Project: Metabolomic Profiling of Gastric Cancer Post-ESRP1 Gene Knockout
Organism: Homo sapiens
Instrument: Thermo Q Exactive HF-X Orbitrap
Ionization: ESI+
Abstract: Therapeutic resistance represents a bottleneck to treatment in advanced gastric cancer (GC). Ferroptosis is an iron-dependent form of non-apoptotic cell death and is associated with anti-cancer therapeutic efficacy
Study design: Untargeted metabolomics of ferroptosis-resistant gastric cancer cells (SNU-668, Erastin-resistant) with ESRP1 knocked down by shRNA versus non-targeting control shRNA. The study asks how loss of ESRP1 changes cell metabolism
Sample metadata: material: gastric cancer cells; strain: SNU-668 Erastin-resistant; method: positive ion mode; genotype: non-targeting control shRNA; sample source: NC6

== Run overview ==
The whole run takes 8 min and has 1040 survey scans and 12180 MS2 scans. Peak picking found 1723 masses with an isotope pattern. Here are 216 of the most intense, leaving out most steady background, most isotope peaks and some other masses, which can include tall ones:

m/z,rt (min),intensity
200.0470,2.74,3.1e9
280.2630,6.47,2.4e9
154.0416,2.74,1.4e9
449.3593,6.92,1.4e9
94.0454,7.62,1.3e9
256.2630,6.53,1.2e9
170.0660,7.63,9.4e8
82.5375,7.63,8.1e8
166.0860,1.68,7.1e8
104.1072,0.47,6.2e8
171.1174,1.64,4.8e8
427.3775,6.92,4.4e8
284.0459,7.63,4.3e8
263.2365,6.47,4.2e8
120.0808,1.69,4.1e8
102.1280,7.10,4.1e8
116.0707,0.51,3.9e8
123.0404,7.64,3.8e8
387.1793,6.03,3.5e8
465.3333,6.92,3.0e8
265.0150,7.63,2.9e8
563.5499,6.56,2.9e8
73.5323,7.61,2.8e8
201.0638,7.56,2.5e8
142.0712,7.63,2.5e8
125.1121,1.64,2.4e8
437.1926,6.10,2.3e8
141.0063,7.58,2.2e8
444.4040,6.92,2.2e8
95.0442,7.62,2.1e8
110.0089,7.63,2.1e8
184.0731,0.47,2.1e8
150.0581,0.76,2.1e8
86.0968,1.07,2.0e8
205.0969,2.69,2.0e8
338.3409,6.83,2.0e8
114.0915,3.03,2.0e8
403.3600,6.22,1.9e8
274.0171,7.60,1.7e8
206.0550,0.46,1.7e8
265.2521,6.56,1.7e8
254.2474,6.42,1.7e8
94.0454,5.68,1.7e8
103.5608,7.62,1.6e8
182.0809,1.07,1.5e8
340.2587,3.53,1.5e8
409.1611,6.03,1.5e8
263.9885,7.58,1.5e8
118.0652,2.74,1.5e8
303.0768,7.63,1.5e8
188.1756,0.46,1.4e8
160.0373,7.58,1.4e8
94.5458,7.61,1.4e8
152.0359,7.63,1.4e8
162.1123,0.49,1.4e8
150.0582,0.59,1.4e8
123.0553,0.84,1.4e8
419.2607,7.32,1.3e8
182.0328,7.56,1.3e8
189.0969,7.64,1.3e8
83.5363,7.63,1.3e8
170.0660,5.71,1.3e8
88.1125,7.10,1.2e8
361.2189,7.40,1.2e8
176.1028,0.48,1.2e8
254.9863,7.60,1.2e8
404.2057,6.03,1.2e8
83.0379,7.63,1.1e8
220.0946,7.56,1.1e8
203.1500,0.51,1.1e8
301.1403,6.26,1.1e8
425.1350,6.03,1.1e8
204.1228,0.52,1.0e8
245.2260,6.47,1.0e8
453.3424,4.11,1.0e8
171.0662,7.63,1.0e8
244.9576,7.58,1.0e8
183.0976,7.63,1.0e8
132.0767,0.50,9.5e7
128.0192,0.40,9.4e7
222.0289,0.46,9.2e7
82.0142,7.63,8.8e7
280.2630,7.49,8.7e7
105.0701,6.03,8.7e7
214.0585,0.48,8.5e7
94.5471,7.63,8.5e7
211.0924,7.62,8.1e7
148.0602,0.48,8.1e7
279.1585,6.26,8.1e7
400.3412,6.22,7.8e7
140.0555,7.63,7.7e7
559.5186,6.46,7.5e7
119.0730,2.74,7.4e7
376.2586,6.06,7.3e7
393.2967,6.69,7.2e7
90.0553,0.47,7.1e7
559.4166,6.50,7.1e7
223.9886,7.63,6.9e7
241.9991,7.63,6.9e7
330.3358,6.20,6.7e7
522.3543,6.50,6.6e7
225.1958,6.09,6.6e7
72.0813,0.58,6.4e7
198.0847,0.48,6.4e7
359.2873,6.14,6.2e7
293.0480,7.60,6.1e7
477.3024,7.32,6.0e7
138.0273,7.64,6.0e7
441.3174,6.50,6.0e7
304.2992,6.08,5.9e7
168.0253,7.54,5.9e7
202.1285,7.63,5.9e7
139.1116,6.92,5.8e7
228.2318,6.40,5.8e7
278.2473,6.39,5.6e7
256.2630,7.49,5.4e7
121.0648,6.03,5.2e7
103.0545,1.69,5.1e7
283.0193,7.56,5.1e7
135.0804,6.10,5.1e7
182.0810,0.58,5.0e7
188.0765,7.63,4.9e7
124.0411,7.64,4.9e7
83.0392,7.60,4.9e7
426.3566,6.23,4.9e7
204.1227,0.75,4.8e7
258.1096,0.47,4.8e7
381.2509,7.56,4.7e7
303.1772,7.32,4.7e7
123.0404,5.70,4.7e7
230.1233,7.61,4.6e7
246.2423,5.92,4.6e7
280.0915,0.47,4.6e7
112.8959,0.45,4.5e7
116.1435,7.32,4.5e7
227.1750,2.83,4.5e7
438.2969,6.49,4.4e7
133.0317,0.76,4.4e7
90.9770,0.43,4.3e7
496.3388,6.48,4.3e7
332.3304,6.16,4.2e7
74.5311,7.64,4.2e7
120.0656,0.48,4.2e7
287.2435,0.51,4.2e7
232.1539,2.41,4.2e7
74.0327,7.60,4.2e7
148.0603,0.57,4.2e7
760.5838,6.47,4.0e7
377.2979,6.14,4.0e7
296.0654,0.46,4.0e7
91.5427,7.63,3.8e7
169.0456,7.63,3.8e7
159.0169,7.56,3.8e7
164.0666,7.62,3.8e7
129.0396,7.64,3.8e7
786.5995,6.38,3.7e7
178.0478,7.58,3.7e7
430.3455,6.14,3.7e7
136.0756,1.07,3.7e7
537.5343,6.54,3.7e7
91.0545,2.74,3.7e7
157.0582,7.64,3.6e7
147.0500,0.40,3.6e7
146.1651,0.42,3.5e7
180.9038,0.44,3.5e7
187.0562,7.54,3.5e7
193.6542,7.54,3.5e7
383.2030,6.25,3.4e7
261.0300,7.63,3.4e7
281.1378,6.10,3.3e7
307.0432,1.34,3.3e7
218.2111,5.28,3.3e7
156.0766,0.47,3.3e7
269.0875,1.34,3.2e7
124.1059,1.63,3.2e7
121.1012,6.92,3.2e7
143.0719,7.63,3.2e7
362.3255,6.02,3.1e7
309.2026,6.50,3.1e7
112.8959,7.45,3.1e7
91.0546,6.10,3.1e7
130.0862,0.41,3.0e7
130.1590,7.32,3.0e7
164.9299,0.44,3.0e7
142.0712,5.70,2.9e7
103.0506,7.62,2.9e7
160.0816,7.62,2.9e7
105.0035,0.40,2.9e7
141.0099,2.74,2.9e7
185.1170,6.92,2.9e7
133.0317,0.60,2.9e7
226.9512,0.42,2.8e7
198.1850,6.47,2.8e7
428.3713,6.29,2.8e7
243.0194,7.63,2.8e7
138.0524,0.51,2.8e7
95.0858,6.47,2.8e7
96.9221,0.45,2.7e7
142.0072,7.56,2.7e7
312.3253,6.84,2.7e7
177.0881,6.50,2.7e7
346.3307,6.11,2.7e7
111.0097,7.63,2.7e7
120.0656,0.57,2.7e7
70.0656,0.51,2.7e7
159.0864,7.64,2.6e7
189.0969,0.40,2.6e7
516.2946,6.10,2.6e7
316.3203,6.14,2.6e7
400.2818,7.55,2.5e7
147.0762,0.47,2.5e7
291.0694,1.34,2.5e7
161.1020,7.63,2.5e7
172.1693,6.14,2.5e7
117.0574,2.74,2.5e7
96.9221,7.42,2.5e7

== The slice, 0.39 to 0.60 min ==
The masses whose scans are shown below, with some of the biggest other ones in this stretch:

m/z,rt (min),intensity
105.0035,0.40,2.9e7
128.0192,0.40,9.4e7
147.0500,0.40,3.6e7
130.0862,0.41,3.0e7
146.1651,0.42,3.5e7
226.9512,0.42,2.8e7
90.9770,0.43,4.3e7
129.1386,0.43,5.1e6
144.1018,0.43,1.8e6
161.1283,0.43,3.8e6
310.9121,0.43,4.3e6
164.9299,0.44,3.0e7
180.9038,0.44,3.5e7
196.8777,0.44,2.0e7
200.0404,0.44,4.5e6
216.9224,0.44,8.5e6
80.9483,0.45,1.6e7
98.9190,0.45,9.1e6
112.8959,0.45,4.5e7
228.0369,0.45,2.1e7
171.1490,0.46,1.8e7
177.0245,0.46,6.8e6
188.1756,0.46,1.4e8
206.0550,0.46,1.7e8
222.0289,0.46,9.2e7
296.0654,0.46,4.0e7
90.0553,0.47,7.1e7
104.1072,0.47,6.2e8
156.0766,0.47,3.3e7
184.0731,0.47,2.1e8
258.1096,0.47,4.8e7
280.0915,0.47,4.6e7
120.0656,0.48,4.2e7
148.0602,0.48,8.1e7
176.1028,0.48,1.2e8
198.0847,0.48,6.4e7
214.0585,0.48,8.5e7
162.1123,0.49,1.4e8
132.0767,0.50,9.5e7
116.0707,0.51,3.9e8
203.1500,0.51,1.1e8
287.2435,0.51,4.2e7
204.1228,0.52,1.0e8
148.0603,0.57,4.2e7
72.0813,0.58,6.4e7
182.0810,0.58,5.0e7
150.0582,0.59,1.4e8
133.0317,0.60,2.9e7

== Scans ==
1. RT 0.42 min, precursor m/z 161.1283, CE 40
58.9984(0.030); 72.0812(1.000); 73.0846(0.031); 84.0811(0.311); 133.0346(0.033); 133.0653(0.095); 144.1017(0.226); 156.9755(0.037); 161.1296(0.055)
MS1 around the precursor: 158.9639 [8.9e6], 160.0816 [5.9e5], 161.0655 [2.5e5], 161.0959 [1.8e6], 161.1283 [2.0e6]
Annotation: Composition C7H17N2O2+; not identified further. Likely class: Carboxylic acids and derivatives.
Peak assignments: m/z 161.1296 C7H17N2O2+ precursor | m/z 144.1017 C7H14NO2+ loss of NH3 | m/z 84.0811 C5H10N+ loss of C2H7NO2 | m/z 72.0812 C4H10N+ loss of C3H7NO2

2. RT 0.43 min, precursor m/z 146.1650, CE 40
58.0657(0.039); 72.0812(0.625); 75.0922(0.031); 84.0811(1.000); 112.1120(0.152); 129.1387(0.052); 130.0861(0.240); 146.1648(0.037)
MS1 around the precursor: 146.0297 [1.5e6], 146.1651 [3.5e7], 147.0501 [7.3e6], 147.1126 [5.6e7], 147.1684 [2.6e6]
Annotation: Level 2: spermidine | C7H19N3 | [M+H]+ | NCCCCNCCCN. Class: Organic nitrogen compounds / Organonitrogen compounds.
Peak assignments: m/z 146.1648 C7H20N3+ precursor | m/z 129.1387 C7H17N2+ loss of NH3 | m/z 75.0922 C3H11N2+ loss of C4H9N | m/z 72.0812 C4H10N+ (*CCCCN) | m/z 58.0657 C3H8N+ loss of C4H12N2

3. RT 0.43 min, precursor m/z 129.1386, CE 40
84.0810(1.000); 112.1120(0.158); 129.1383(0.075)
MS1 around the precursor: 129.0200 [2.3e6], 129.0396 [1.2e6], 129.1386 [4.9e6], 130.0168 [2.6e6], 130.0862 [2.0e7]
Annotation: Elutes with scan 2, and together they fit one molecule, C7H19N3, as [M+H]+ there and [M+H-NH3]+ here. So this ion is probably C7H17N2+.
Peak assignments: m/z 129.1383 C7H17N2+ precursor | m/z 112.1120 C7H14N+ loss of NH3 | m/z 84.0810 C5H10N+ loss of C2H7N
Ranked candidates for C7H16N2 [M+H]+: 3-pyrrolidin-1-ylpropan-1-amine, NCCCN1CCCC1 (38%) | not listed (62%)

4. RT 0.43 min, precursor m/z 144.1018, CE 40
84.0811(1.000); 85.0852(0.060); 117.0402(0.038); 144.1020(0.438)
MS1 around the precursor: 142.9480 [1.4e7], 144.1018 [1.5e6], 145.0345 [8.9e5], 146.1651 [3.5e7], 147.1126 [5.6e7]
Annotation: Composition C7H14NO2+; not identified further.
Peak assignments: m/z 144.1020 C7H14NO2+ precursor | m/z 84.0811 C5H10N+ loss of C2H4O2

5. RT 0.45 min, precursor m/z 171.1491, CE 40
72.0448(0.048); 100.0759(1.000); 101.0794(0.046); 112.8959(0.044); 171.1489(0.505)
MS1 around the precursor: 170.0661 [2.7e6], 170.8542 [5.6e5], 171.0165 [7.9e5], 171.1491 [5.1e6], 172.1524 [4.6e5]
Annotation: C9H19N2O+; most likely C9H18N2O as [M+H]+. No structure assigned.
Peak assignments: m/z 171.1489 C9H19N2O+ precursor | m/z 100.0759 C5H10NO+ loss of C4H9N | m/z 72.0448 C3H6NO+ loss of C6H13N
Ranked candidates for C9H18N2O [M+H]+: N-(3-pyrrolidin-1-ylpropyl)acetamide, CC(=O)NCCCN1CCCC1 (in silico) (11%) | not listed (89%)

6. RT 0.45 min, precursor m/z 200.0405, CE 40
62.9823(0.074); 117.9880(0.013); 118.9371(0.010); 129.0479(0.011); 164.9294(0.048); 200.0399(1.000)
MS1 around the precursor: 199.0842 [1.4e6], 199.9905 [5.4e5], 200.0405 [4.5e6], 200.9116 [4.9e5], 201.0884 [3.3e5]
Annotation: Likely inorganic or metal-containing ion.

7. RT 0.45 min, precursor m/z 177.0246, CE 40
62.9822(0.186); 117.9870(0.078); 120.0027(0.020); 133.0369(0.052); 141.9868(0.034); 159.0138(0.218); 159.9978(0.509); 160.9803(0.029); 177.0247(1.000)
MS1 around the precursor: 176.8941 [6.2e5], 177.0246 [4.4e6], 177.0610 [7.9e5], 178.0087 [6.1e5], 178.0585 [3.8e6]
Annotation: Neutral losses: NH3 to 159.9978, H2O to 159.0138. No formula scored well. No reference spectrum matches.

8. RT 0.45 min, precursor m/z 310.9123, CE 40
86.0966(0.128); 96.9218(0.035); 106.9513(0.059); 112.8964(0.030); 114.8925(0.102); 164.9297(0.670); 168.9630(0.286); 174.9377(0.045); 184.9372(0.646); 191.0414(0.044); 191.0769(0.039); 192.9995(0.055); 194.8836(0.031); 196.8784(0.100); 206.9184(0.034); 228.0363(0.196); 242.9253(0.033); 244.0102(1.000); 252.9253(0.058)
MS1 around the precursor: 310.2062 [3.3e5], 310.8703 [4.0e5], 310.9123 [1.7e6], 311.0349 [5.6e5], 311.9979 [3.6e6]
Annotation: Likely inorganic or metal-containing ion.

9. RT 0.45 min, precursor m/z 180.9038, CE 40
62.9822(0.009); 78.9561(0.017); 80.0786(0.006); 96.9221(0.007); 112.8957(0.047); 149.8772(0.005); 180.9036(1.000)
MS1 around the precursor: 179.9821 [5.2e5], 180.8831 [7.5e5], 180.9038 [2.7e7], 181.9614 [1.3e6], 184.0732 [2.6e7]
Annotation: Likely inorganic or metal-containing ion.

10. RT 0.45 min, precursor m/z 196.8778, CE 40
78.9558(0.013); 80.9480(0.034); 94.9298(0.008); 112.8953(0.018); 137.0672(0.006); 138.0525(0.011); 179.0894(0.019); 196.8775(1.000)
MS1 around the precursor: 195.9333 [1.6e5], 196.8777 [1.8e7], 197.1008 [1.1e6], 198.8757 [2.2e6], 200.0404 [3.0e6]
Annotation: Likely inorganic or metal-containing ion.

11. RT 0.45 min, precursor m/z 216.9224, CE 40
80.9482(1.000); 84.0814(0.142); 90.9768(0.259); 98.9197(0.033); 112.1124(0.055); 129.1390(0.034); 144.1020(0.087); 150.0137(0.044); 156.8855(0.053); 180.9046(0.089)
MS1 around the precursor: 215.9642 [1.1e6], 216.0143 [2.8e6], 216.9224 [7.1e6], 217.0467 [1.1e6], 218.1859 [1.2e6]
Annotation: Likely salt cluster ion: C2O2ClF3Na3+.

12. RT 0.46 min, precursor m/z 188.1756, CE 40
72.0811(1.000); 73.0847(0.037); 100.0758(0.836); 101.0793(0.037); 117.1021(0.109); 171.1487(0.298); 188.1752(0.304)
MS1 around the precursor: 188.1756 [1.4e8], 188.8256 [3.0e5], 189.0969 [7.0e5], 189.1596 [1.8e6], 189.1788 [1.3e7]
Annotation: [M+H]+ of N1-Acetylspermidine (C9H21N3O); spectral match. CC(=O)NCCCNCCCCN. Class: Carboximidic acids and derivatives.
Peak assignments: m/z 188.1752 C9H22N3O+ precursor | m/z 171.1487 C9H19N2O+ loss of NH3 | m/z 117.1021 C5H13N2O+ (*NCCCNC(C)=O) | m/z 100.0758 C5H10NO+ (*CCCNC(C)=O) | m/z 72.0811 C4H10N+ (*CCCCN)

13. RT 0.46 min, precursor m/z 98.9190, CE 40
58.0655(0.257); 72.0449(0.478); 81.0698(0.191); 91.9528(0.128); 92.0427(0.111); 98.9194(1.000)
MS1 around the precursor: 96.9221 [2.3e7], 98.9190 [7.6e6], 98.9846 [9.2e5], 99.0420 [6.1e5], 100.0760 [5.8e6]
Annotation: No formula scored well. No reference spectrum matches.

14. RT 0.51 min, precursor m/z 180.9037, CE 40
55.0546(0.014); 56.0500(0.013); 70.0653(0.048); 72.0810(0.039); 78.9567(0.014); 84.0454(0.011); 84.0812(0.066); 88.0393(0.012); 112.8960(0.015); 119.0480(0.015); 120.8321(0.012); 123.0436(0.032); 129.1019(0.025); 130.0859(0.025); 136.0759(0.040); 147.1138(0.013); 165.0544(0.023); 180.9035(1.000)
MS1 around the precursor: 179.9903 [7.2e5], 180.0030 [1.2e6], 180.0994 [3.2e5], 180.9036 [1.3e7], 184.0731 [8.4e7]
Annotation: Likely inorganic or metal-containing ion. This scan alone may not settle the call.

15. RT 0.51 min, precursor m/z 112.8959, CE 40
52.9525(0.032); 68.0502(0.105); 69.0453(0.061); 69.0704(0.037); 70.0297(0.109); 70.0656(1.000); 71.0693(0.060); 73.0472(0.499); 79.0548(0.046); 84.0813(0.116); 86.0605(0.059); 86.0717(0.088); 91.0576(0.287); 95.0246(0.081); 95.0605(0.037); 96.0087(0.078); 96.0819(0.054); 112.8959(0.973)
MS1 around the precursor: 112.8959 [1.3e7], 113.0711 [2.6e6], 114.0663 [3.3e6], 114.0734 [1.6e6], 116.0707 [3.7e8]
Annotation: No formula scored well. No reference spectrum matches.

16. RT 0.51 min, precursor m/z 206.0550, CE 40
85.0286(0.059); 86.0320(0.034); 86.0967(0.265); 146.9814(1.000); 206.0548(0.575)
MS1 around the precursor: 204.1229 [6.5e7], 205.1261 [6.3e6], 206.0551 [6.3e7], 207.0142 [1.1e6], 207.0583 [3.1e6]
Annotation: Likely Phosphocholine, C[N+](C)(C)CCOP(=O)([O-])O (C5H14NO4P, [M+Na]+). Likely class: Organic phosphoric acids and derivatives.
Peak assignments: m/z 206.0548 C5H14NNaO4P+ precursor | m/z 146.9814 C2H5NaO4P+ loss of C3H9N | m/z 86.0967 C5H12N+
Ranked candidates for C5H14NO4P [M+Na]+: Phosphocholine, C[N+](C)(C)CCOP(=O)([O-])O (90%) | not listed (10%)

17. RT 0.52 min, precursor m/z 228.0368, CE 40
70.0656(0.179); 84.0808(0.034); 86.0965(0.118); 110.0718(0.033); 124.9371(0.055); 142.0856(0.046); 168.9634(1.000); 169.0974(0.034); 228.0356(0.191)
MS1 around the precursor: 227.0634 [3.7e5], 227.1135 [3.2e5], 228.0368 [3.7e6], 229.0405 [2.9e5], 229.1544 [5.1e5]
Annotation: Elutes with scan 16, and together they fit one molecule, C5H14NO4P, as [M+Na]+ there and [M+2Na-H]+ here. Going by this scan only: Likely inorganic or metal-containing ion.

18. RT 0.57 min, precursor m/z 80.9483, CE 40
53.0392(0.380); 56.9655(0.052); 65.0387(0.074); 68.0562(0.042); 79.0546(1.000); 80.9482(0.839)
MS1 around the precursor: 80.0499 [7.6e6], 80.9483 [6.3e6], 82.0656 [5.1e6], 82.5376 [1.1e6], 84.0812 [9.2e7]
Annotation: No formula scored well. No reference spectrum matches.

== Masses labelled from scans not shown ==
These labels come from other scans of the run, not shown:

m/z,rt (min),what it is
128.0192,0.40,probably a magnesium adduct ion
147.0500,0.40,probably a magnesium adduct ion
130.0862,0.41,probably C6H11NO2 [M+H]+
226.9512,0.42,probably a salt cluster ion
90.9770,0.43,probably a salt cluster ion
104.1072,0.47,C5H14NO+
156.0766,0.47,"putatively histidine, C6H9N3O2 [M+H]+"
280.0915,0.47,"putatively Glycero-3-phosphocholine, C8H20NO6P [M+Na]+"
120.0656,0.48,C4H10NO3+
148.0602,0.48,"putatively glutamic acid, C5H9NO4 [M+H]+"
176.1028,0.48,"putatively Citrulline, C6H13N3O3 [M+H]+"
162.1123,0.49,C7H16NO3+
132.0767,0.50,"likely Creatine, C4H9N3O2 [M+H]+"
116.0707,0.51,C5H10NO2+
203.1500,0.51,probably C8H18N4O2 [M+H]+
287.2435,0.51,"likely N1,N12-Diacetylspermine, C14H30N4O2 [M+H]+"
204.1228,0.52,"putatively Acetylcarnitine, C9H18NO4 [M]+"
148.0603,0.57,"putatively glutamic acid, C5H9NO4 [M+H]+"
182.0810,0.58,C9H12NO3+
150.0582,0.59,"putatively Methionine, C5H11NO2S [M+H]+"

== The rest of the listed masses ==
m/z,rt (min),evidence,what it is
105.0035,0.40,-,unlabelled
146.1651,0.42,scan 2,"putatively spermidine, C7H19N3 [M+H]+"
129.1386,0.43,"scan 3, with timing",probably [M+H-NH3]+ of the molecule that gives 146.1651 (putatively spermidine)
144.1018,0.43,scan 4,C7H14NO2+
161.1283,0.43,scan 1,C7H17N2O2+
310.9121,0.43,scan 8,probably an inorganic or metal-containing ion
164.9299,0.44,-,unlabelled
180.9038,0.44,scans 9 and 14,probably an inorganic or metal-containing ion
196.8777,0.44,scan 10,probably an inorganic or metal-containing ion
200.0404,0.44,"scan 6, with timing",probably [M+2Na-H]+ of the molecule that gives 156.0766 (putatively histidine)
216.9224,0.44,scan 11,probably a salt cluster ion
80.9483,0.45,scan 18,unlabelled
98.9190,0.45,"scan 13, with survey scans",probably an isotope peak of 96.9221
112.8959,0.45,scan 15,unlabelled
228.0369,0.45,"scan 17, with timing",probably [M+2Na-H]+ of the molecule that gives 206.0550 (likely Phosphocholine)
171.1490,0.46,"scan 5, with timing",probably [M+H-NH3]+ of the molecule that gives 188.1756 (putatively N1-Acetylspermidine)
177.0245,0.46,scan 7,unlabelled
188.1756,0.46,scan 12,"putatively N1-Acetylspermidine, C9H21N3O [M+H]+"
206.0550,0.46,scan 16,"likely Phosphocholine, C5H14NO4P [M+Na]+"
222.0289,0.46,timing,probably [M+K]+ of the molecule that gives 206.0550 (likely Phosphocholine)
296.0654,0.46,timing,probably [M+K]+ of the molecule that gives 280.0915 (putatively Glycero-3-phosphocholine)
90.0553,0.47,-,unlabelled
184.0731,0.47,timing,probably [M+H]+ of the molecule that gives 206.0550 (likely Phosphocholine)
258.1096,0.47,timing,probably [M+H]+ of the molecule that gives 280.0915 (putatively Glycero-3-phosphocholine)
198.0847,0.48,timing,probably [M+Na]+ of the molecule that gives 176.1028 (putatively Citrulline)
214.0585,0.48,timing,probably [M+K]+ of the molecule that gives 176.1028 (putatively Citrulline)
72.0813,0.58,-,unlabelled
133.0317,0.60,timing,probably [M+H-NH3]+ of the molecule that gives 150.0582 (putatively Methionine)

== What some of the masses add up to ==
- At 0.42 min, 2 masses probably come from one molecule, putatively spermidine (C7H19N3): 146.1651 [M+H]+ and 129.1386 [M+H-NH3]+.
- At 0.46 min, 4 masses probably come from one molecule, likely Phosphocholine (C5H14NO4P): 206.0550 [M+Na]+, 184.0731 [M+H]+, 222.0289 [M+K]+ and 228.0369 [M+2Na-H]+.
- At 0.46 min, 2 masses probably come from one molecule, putatively N1-Acetylspermidine (C9H21N3O): 188.1756 [M+H]+ and 171.1490 [M+H-NH3]+.
- At 0.47 min, 3 masses probably come from one molecule, putatively Glycero-3-phosphocholine (C8H20NO6P): 280.0915 [M+Na]+, 258.1096 [M+H]+ and 296.0654 [M+K]+.
- At 0.47 min, 2 masses probably come from one molecule, putatively histidine (C6H9N3O2): 156.0766 [M+H]+ and 200.0404 [M+2Na-H]+.
- At 0.48 min, 3 masses probably come from one molecule, putatively Citrulline (C6H13N3O3): 176.1028 [M+H]+, 198.0847 [M+Na]+ and 214.0585 [M+K]+.
- At 0.59 min, 2 masses probably come from one molecule, putatively Methionine (C5H11NO2S): 150.0582 [M+H]+ and 133.0317 [M+H-NH3]+.